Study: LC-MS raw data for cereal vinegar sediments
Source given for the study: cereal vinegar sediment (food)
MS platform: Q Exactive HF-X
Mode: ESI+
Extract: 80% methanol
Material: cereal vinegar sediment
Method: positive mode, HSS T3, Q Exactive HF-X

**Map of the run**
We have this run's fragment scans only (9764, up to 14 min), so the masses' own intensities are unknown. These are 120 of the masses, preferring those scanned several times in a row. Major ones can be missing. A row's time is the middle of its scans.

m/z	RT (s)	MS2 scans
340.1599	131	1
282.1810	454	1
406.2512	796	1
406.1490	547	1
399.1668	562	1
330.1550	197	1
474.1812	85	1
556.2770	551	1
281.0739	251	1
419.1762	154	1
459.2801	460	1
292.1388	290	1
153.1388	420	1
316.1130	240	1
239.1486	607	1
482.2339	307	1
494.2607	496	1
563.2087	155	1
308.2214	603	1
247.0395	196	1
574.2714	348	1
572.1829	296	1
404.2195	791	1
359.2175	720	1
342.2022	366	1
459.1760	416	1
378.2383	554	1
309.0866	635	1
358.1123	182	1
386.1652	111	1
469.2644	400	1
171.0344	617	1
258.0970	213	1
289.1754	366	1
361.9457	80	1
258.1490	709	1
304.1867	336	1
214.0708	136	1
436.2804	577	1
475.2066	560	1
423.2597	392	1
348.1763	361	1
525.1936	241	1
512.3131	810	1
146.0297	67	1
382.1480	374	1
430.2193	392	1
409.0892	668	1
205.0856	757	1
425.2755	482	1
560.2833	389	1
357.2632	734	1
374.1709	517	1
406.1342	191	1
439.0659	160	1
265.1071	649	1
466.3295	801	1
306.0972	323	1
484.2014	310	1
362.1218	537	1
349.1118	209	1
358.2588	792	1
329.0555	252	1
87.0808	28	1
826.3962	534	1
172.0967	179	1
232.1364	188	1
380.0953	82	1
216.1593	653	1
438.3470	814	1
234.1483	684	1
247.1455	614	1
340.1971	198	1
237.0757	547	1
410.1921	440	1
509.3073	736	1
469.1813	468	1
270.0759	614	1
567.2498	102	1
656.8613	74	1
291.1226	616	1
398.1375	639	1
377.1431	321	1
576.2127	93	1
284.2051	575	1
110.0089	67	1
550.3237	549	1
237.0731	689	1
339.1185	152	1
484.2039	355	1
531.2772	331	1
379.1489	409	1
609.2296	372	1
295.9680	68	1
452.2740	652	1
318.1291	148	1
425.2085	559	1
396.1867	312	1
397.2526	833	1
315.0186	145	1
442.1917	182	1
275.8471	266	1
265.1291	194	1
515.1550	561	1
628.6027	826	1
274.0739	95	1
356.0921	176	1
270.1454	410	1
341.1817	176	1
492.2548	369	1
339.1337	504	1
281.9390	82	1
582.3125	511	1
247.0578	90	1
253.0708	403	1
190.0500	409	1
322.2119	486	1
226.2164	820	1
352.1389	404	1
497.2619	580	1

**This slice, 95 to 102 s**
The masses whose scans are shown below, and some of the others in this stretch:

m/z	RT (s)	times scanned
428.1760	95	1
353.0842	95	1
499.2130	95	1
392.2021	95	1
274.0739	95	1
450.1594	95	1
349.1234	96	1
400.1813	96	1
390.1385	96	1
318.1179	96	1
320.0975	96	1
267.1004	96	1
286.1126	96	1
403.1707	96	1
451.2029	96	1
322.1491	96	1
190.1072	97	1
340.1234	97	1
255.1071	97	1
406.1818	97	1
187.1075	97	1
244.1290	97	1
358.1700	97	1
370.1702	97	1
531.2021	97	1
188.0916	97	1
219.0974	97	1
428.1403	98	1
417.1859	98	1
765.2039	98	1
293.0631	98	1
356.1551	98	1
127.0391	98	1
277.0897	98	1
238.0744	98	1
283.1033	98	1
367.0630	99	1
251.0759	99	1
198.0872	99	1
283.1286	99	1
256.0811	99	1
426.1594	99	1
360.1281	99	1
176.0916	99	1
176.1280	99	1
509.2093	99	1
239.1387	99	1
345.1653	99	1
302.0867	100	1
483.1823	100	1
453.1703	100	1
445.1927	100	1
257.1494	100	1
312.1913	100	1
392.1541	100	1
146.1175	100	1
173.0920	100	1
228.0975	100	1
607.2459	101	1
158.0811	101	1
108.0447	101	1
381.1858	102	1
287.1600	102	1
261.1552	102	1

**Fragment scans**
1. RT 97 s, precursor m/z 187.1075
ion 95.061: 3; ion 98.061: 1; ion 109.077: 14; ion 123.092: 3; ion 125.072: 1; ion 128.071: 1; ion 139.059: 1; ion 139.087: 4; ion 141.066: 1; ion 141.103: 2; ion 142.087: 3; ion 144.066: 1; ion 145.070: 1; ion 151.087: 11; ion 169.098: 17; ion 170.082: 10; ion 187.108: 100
C8H15N2O3+; most likely C8H14N2O3 as [M+H]+. No structure assigned. Estimated probability 0.89. Likely class: Azoles.
Peaks:
- 187.108: C8H15N2O3+ precursor
- 170.082: C8H12NO3+ (loss of NH3)
- 169.098: C8H13N2O2+ (loss of H2O)
- 151.087: C8H11N2O+ (loss of 2 H2O)
- 142.087: C7H12NO2+ (loss of CH3NO)
- 141.103: C7H13N2O+ (loss of CH2O2)
- 141.066: C6H9N2O2+ (loss of C2H6O)
- 139.087: C7H11N2O+ (loss of CH4O2)
- 128.071: C6H10NO2+ (loss of C2H5NO)
- 125.072: C6H9N2O+ (loss of C2H6O2)
- 123.092: C7H11N2+ (loss of CH2O2 + H2O)
- 109.077: C6H9N2+ (loss of C2H6O3)
- 98.061: C5H8NO+ (loss of C3H7NO2)
- 95.061: C5H7N2+ (loss of C3H8O3)

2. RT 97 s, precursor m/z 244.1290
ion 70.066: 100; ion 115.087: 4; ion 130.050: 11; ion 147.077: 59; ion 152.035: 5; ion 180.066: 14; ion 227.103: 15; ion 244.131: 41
The ion is C10H18N3O4+. Estimated probability 1.00. Likely class: Carboxylic acids and derivatives.
Peaks:
- 244.131: C10H18N3O4+ precursor
- 227.103: C10H15N2O4+ (loss of NH3)
- 180.066: C9H10NO3+
- 152.035: C7H6NO3+
- 147.077: C5H11N2O3+ (loss of C5H7NO)
- 130.050: C5H8NO3+ (loss of C5H10N2O)
- 115.087: C5H11N2O+ (loss of C5H7NO3)
- 70.066: C4H8N+ (loss of C6H10N2O4)

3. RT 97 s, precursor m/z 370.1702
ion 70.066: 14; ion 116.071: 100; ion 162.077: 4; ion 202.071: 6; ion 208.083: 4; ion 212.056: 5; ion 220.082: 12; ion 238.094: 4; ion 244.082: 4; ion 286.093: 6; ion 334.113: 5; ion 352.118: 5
The ion is C14H28NO10+. Estimated probability 0.97.
Peaks:
- 286.093: C12H16NO7+
- 238.094: C8H16NO7+ (loss of C6H12O3)
- 220.082: C8H14NO6+ (loss of C6H14O4)
- 208.083: C7H14NO6+ (loss of C7H14O4)
- 202.071: C8H12NO5+
- 116.071: C5H10NO2+
- 70.066: C4H8N+

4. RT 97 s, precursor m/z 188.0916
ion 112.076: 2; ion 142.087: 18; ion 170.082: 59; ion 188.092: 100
The ion is C8H14NO4+. Estimated probability 1.00.
Peaks:
- 188.092: C8H14NO4+ precursor
- 170.082: C8H12NO3+ (loss of H2O)
- 142.087: C7H12NO2+ (loss of CH2O2)
- 112.076: C6H10NO+ (loss of C2H4O3)

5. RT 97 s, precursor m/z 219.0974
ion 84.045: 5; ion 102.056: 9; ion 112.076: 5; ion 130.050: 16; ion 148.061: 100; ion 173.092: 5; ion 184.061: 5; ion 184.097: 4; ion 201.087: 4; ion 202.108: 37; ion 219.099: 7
C8H15N2O5+; most likely C8H14N2O5 as [M+H]+. No structure assigned. Estimated probability 1.00.
Chance of each structure for C8H14N2O5 [M+H]+:
- Alanine glutamate, CC(N)C(=O)NC(CCC(=O)O)C(=O)O, p=11%
- other, p=89%
Peaks:
- 219.099: C8H15N2O5+ precursor
- 201.087: C8H13N2O4+ (loss of H2O)
- 184.061: C8H10NO4+ (loss of H2O + NH3)
- 173.092: C7H13N2O3+ (loss of CH2O2)
- 148.061: C5H10NO4+ (loss of C3H5NO)
- 130.050: C5H8NO3+ (loss of C3H7NO2)
- 112.076: C6H10NO+ (loss of C2H5NO4)
- 102.056: C4H8NO2+ (loss of C4H7NO3)
- 84.045: C4H6NO+ (loss of C4H9NO4)

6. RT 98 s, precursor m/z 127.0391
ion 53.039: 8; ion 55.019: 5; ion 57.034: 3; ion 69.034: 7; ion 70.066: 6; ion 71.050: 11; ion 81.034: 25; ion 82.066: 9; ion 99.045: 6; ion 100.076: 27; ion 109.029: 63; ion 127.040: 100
The ion is C6H7O3+. Estimated probability 1.00.
Peaks:
- 127.040: C6H7O3+ precursor
- 109.029: C6H5O2+ (loss of H2O)
- 99.045: C5H7O2+ (loss of CO)
- 81.034: C5H5O+ (loss of CH2O2)
- 71.050: C4H7O+ (loss of C2O2)
- 69.034: C4H5O+ (loss of C2H2O2)
- 55.019: C3H3O+ (loss of C3H4O2)
- 53.039: C4H5+ (loss of C2H2O3)

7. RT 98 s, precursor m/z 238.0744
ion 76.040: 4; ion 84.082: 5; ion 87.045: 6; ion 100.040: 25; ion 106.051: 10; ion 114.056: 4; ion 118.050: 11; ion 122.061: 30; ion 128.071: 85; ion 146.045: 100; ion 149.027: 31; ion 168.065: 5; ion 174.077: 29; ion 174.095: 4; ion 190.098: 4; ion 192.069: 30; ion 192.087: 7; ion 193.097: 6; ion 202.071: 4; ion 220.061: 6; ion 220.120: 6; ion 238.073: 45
The ion is C8H16NO5S+. Estimated probability 0.98. Likely class: Carboxylic acids and derivatives.
Peaks:
- 238.073: C8H16NO5S+ precursor
- 202.071: C8H12NO5+
- 192.087: C7H14NO5+ (loss of CH2S)
- 192.069: C7H14NO3S+ (loss of CH2O2)
- 174.077: C7H12NO4+ (loss of CH4OS)
- 149.027: C5H9O3S+ (loss of C3H7NO2)
- 146.045: C5H8NO4+ (loss of C3H8OS)
- 128.071: C6H10NO2+ (loss of C2H6O3S)
- 122.061: C7H8NO+
- 118.050: C4H8NO3+ (loss of C4H8O2S)
- 106.051: C3H8NO3+ (loss of C5H8O2S)
- 100.040: C4H6NO2+ (loss of C4H10O3S)
- 87.045: C4H7O2+ (loss of C4H9NO3S)
- 84.082: C5H10N+ (loss of C3H6O5S)

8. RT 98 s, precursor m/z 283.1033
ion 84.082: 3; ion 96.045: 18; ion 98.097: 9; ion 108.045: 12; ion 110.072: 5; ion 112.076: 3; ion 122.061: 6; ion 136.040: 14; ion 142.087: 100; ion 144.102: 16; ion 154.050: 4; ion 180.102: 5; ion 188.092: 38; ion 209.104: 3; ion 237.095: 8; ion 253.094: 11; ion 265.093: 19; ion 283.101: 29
The ion is C11H15N4O5+. Estimated probability 0.99.
Peaks:
- 253.094: C10H13N4O4+ (loss of CH2O)
- 188.092: C8H14NO4+ (loss of C3HN3O)
- 180.102: C10H14NO2+ (loss of CHN3O3)
- 154.050: C7H8NO3+ (loss of C4H7N3O2)
- 142.087: C7H12NO2+ (loss of C4H3N3O3)
- 136.040: C7H6NO2+ (loss of C4H9N3O3)
- 122.061: C7H8NO+ (loss of C4H7N3O4)
- 110.072: C5H8N3+ (loss of C6H7NO5)
- 108.045: C6H6NO+ (loss of C5H9N3O4)
- 98.097: C6H12N+ (loss of C5H3N3O5)
- 96.045: C5H6NO+ (loss of C6H9N3O4)

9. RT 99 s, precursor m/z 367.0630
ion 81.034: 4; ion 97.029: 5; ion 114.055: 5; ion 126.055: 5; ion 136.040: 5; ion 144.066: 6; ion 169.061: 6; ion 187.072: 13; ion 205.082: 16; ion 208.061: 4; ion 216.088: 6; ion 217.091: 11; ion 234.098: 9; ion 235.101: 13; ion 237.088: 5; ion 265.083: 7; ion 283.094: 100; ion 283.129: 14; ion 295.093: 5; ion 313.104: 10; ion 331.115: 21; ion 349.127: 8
Small ions: 144.066 C6H10NO3+. Candidate ion formulas, none certain: C12H19N2O7S2+, score 0.12. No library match.

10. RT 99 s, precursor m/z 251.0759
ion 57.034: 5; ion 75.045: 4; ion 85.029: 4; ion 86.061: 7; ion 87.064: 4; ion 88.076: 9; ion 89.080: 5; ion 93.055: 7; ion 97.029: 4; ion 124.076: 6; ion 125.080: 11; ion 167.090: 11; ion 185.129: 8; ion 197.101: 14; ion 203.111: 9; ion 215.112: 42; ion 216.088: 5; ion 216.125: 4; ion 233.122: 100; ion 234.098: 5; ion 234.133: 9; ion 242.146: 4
Small ions: 93.055 C3H9O3+, 88.076 C4H10NO+, 86.061 C4H8NO+. Formula: undetermined. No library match.

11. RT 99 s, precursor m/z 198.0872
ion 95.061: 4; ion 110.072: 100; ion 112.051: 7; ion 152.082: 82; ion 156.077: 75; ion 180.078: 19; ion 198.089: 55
Putatively N-Acetylhistidine (C8H11N3O3, [M+H]+): CC(=O)NC(Cc1cnc[nH]1)C(=O)O. Compound class: Organic acids and derivatives / Carboxylic acids and derivatives.
Peaks:
- 198.089: C8H12N3O3+ precursor
- 180.078: C8H10N3O2+ (loss of H2O)
- 156.077: C6H10N3O2+ (loss of C2H2O)
- 152.082: C7H10N3O+ (loss of CH2O2)
- 110.072: C5H8N3+ histidine immonium
- 95.061: C5H7N2+ (loss of C3H5NO3)

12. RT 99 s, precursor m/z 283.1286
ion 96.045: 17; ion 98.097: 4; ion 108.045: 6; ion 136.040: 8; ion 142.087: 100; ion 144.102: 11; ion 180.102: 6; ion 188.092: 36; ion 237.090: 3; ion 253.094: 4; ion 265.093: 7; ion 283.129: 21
Ion formula probably C13H19N2O5+. Estimated probability 0.63.
Peaks:
- 283.129: C13H19N2O5+ precursor
- 188.092: C8H14NO4+ (loss of C5H5NO)
- 180.102: C10H14NO2+ (loss of C3H5NO3)
- 144.102: C7H14NO2+ (loss of C6H5NO3)
- 142.087: C7H12NO2+ (loss of C6H7NO3)
- 136.040: C7H6NO2+ (loss of C6H13NO3)
- 108.045: C6H6NO+ (loss of C7H13NO4)
- 96.045: C5H6NO+ (loss of C8H13NO4)

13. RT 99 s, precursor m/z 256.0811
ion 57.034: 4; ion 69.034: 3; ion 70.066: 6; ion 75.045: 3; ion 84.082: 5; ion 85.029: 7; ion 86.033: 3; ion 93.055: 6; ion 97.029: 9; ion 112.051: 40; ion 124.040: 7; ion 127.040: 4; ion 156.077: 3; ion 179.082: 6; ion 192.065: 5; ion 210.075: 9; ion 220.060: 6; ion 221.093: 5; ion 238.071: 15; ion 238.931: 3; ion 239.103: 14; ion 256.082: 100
The ion is C11H14NO6+. This scan alone may not settle the call.

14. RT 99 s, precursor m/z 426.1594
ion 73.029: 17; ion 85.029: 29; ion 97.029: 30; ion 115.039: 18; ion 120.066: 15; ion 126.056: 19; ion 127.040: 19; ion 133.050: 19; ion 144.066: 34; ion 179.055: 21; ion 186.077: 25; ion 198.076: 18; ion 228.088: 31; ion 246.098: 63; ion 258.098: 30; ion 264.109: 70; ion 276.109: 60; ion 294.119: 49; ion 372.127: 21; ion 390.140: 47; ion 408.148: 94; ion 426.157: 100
Losses from the precursor: 2 H2O to 390.140, C5H8O4 to 294.119, C6H10O5 to 264.109, C6H12O6 to 246.098. Small ions: 144.066 C6H10NO3+, 126.056 C6H8NO2+, 120.066 C4H10NO3+, 115.039 C5H7O3+, 97.029 C5H5O2+, 85.029 C4H5O2+, 73.029 C3H5O2+. Formula: undetermined. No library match.

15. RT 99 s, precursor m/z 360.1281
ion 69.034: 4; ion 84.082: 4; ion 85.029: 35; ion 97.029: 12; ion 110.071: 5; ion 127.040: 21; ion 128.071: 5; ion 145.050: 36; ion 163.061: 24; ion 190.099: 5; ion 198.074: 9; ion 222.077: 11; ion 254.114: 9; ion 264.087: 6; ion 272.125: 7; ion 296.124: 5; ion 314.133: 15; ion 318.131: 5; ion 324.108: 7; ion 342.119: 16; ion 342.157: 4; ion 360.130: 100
Ion formula probably C15H22NO9+. Estimated probability 0.56.
Peaks:
- 360.130: C15H22NO9+ precursor
- 342.119: C15H20NO8+ (loss of H2O)
- 222.077: C11H12NO4+ (loss of C4H10O5)
- 163.061: C6H11O5+ (loss of C9H11NO4)
- 145.050: C6H9O4+
- 128.071: C6H10NO2+
- 127.040: C6H7O3+
- 97.029: C5H5O2+
- 85.029: C4H5O2+
- 84.082: C5H10N+
- 69.034: C4H5O+

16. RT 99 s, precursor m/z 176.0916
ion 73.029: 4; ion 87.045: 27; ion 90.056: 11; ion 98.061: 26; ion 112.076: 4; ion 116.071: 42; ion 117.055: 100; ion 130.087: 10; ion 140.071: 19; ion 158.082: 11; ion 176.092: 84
The ion is C7H14NO4+. Estimated probability 1.00. Likely class: Carboxylic acids and derivatives.
Peaks:
- 176.092: C7H14NO4+ precursor
- 158.082: C7H12NO3+ (loss of H2O)
- 140.071: C7H10NO2+ (loss of 2 H2O)
- 130.087: C6H12NO2+ (loss of CH2O2)
- 117.055: C5H9O3+ (loss of C2H5NO)
- 116.071: C5H10NO2+ (loss of C2H4O2)
- 98.061: C5H8NO+ (loss of C2H6O3)
- 90.056: C3H8NO2+ (loss of C4H6O2)
- 87.045: C4H7O2+ (loss of C3H7NO2)

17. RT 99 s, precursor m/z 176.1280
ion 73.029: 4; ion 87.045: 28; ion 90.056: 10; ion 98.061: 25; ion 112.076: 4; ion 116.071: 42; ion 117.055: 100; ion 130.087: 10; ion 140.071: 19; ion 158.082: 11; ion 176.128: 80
C8H18NO3+; most likely C8H18NO3 as [M]+. No structure assigned. Estimated probability 0.83.
Peaks:
- 176.128: C8H18NO3+ precursor
- 130.087: C6H12NO2+ (loss of C2H6O)
- 117.055: C5H9O3+ (loss of C3H9N)
- 116.071: C5H10NO2+ (loss of C3H8O)
- 98.061: C5H8NO+
- 90.056: C3H8NO2+ (loss of C5H10O)
- 87.045: C4H7O2+ (loss of C4H11NO)

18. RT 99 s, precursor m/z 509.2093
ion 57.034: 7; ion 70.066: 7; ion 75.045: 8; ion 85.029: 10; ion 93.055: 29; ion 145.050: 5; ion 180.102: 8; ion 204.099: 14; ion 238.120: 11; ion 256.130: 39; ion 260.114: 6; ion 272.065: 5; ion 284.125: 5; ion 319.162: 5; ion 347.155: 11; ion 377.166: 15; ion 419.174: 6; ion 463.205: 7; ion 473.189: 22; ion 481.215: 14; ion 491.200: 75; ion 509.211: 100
Losses from the precursor: 2 H2O to 473.189. Small ions: 145.050 C6H9O4+, 93.055 C3H9O3+, 85.029 C4H5O2+, 75.045 C3H7O2+, 70.066 C4H8N+. Candidate ion formulas, none certain: C19H33N4O12+, score 0.12. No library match.

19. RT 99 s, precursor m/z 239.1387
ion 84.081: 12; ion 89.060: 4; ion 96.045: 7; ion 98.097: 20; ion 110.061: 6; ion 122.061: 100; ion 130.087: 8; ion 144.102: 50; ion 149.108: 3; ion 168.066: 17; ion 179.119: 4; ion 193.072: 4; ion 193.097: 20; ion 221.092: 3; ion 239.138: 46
Ion formula probably C12H19N2O3+. Estimated probability 0.58.
Peaks:
- 239.138: C12H19N2O3+ precursor
- 168.066: C8H10NO3+ (loss of C4H9N)
- 144.102: C7H14NO2+ (loss of C5H5NO)
- 130.087: C6H12NO2+ (loss of C6H7NO)
- 122.061: C7H8NO+ (loss of C5H11NO2)
- 110.061: C6H8NO+ (loss of C6H11NO2)
- 98.097: C6H12N+ (loss of C6H7NO3)
- 96.045: C5H6NO+ (loss of C7H13NO2)
- 84.081: C5H10N+ (loss of C7H9NO3)

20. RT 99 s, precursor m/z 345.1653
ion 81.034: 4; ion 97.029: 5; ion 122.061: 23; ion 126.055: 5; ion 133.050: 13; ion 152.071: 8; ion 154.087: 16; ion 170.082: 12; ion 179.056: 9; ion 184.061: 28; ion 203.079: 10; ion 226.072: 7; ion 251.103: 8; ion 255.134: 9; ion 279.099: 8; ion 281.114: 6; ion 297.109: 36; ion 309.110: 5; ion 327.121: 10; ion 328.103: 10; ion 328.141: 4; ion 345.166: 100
Ion formula probably C15H25N2O7+. Estimated probability 0.80.
Peaks:
- 345.166: C15H25N2O7+ precursor
- 328.141: C15H22NO7+ (loss of NH3)
- 297.109: C13H17N2O6+
- 281.114: C13H17N2O5+
- 279.099: C13H15N2O5+
- 255.134: C12H19N2O4+ (loss of C3H6O3)
- 251.103: C12H15N2O4+
- 226.072: C10H12NO5+ (loss of C5H13NO2)
- 184.061: C8H10NO4+ (loss of C7H15NO3)
- 179.056: C6H11O6+ (loss of C9H14N2O)
- 170.082: C8H12NO3+ (loss of C7H13NO4)
- 154.087: C8H12NO2+ (loss of C7H13NO5)
- 152.071: C8H10NO2+ (loss of C7H15NO5)
- 133.050: C5H9O4+
- 126.055: C6H8NO2+
- 122.061: C7H8NO+
- 97.029: C5H5O2+
- 81.034: C5H5O+

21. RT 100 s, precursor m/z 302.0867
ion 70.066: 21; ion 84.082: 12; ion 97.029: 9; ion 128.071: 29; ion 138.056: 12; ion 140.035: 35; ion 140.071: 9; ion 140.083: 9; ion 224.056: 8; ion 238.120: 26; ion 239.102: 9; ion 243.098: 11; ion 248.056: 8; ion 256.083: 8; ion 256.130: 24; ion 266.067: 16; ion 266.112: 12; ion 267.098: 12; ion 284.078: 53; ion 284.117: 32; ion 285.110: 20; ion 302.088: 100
C12H16NO8+; most likely C12H15NO8 as [M+H]+. No structure assigned. Estimated probability 0.71.
Peaks:
- 302.088: C12H16NO8+ precursor
- 284.078: C12H14NO7+ (loss of H2O)
- 266.067: C12H12NO6+ (loss of 2 H2O)
- 256.083: C11H14NO6+ (loss of CH2O2)
- 248.056: C12H10NO5+ (loss of 3 H2O)
- 224.056: C10H10NO5+ (loss of C2H6O3)
- 140.071: C7H10NO2+ (loss of C5H6O6)
- 140.035: C6H6NO3+ (loss of C6H10O5)
- 138.056: C7H8NO2+ (loss of C5H8O6)
- 128.071: C6H10NO2+ (loss of C6H6O6)
- 97.029: C5H5O2+
- 84.082: C5H10N+
- 70.066: C4H8N+

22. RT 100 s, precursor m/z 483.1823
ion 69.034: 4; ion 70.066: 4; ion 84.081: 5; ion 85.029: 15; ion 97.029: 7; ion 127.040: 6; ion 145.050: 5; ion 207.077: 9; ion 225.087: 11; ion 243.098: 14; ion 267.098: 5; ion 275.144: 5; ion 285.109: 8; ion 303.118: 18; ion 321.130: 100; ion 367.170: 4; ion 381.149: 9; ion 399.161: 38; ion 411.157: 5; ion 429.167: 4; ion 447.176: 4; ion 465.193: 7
C18H31N2O13+; most likely C18H30N2O13 as [M+H]+. No structure assigned. Estimated probability 0.95.
Peaks:
- 321.130: C12H21N2O8+ (loss of C6H10O5)
- 285.109: C12H17N2O6+ (loss of C6H14O7)
- 243.098: C10H15N2O5+
- 225.087: C10H13N2O4+
- 207.077: C10H11N2O3+
- 145.050: C6H9O4+
- 127.040: C6H7O3+
- 97.029: C5H5O2+
- 85.029: C4H5O2+
- 84.081: C5H10N+
- 70.066: C4H8N+

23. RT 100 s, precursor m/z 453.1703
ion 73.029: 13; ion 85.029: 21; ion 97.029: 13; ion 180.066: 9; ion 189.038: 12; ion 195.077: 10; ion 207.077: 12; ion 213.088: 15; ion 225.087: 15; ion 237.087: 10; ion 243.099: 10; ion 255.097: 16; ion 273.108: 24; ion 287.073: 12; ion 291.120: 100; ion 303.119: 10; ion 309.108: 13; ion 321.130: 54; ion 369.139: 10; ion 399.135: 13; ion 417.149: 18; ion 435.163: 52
The ion is C17H29N2O12+. Estimated probability 0.95.
Peaks:
- 435.163: C17H27N2O11+ (loss of H2O)
- 321.130: C12H21N2O8+ (loss of C5H8O4)
- 303.119: C12H19N2O7+ (loss of C5H10O5)
- 291.120: C11H19N2O7+ (loss of C6H10O5)
- 287.073: C7H15N2O10+ (loss of C10H14O2)
- 243.099: C10H15N2O5+
- 225.087: C10H13N2O4+
- 213.088: C9H13N2O4+
- 207.077: C10H11N2O3+
- 195.077: C9H11N2O3+
- 180.066: C9H10NO3+
- 97.029: C5H5O2+
- 85.029: C4H5O2+
- 73.029: C3H5O2+

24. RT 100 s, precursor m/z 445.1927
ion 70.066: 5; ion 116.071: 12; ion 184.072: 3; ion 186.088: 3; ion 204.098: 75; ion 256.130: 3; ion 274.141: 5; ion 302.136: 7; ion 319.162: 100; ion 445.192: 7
C18H29N4O9+; most likely C18H28N4O9 as [M+H]+. No structure assigned. Estimated probability 0.77.
Peaks:
- 445.192: C18H29N4O9+ precursor
- 319.162: C12H23N4O6+ (loss of C6H6O3)
- 302.136: C12H20N3O6+ (loss of C6H9NO3)
- 274.141: C11H20N3O5+ (loss of C7H9NO4)
- 204.098: C7H14N3O4+
- 116.071: C5H10NO2+
- 70.066: C4H8N+

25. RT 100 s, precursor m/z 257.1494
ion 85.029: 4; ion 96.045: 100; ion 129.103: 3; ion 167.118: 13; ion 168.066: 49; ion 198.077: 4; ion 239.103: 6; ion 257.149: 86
Ion formula probably C12H21N2O4+. Estimated probability 0.63.
Peaks:
- 257.149: C12H21N2O4+ precursor
- 198.077: C9H12NO4+ (loss of C3H9N)
- 168.066: C8H10NO3+ (loss of C4H11NO)
- 167.118: C9H15N2O+ (loss of C3H6O3)
- 96.045: C5H6NO+ (loss of C7H15NO3)

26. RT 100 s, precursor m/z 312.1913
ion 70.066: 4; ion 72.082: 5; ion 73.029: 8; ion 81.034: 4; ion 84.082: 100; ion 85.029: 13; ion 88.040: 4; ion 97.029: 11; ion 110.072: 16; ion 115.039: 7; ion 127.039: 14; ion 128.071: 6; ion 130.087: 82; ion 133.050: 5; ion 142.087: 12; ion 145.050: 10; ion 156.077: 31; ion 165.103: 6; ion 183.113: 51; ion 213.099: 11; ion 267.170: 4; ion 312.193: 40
Candidate ion formulas, none certain: C15H26N3O4+, score 0.75. Top candidate: [M+H]+ of C15H25N3O4. Under C15H26N3O4+: assigned ions: 183.113 C9H15N2O2+, 165.103 C9H13N2O+, 156.077 C6H10N3O2+, 145.050 C6H9O4+, 142.087 C7H12NO2+, 133.050 C5H9O4+, 130.087 C6H12NO2+, 128.071 C6H10NO2+, 127.039 C6H7O3+, 115.039 C5H7O3+, 110.072 C5H8N3+, 97.029 C5H5O2+, 88.040 C3H6NO2+, 85.029 C4H5O2+, 84.082 C5H10N+, 73.029 C3H5O2+, 72.082 C4H10N+, 70.066 C4H8N+. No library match.

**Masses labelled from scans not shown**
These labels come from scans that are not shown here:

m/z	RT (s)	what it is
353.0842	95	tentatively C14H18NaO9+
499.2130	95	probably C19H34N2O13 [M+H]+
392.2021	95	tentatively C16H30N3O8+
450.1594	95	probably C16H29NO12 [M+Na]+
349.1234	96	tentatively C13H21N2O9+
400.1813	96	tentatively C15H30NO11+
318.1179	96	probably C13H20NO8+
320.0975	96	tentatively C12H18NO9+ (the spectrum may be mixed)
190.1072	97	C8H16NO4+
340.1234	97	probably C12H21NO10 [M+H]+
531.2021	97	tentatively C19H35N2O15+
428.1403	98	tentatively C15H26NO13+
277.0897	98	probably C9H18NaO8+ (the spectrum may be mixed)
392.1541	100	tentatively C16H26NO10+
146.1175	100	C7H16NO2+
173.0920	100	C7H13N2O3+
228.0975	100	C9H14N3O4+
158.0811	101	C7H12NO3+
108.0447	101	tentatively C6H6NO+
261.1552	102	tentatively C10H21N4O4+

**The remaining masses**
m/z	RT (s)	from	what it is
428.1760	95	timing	probably [M+H]+ of the molecule that gives 450.1594 (C16H29NO12)
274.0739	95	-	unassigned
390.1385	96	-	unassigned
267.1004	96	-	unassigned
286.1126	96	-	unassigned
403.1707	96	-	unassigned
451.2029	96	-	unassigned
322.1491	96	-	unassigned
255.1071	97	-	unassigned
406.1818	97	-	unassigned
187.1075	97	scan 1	probably C8H14N2O3 [M+H]+
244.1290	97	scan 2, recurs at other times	C10H18N3O4+ (perhaps background, or a peak's tail)
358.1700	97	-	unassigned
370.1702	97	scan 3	C14H28NO10+
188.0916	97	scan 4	C8H14NO4+
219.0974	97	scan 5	probably C8H14N2O5 [M+H]+
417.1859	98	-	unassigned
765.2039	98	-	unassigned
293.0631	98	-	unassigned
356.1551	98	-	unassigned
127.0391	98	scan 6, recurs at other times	C6H7O3+ (perhaps background, or a peak's tail)
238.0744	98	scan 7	C8H16NO5S+
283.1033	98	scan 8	C11H15N4O5+
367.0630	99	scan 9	unassigned
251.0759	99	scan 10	unassigned
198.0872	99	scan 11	putatively N-Acetylhistidine, C8H11N3O3 [M+H]+
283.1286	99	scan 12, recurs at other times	tentatively C13H19N2O5+ (perhaps background, or a peak's tail)
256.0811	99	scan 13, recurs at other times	probably C11H14NO6+ (perhaps background, or a peak's tail)
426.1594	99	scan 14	unassigned
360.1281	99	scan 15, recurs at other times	tentatively C15H22NO9+ (perhaps background, or a peak's tail)
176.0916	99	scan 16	C7H14NO4+
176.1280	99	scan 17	probably C8H18NO3 [M]+
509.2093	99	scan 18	unassigned
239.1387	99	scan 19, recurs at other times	tentatively C12H19N2O3+ (perhaps background, or a peak's tail)
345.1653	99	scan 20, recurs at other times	tentatively C15H25N2O7+ (perhaps background, or a peak's tail)
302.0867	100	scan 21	probably C12H15NO8 [M+H]+
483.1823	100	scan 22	probably C18H30N2O13 [M+H]+
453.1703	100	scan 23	C17H29N2O12+
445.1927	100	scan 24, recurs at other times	probably C18H28N4O9 [M+H]+ (perhaps background, or a peak's tail)
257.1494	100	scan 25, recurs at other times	tentatively C12H21N2O4+ (perhaps background, or a peak's tail)
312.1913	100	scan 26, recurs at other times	unassigned (perhaps background, or a peak's tail)
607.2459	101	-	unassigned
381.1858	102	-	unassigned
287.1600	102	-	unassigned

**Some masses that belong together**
- At 95 s, 2 masses probably come from one molecule, C16H29NO12: 450.1594 [M+Na]+ and 428.1760 [M+H]+.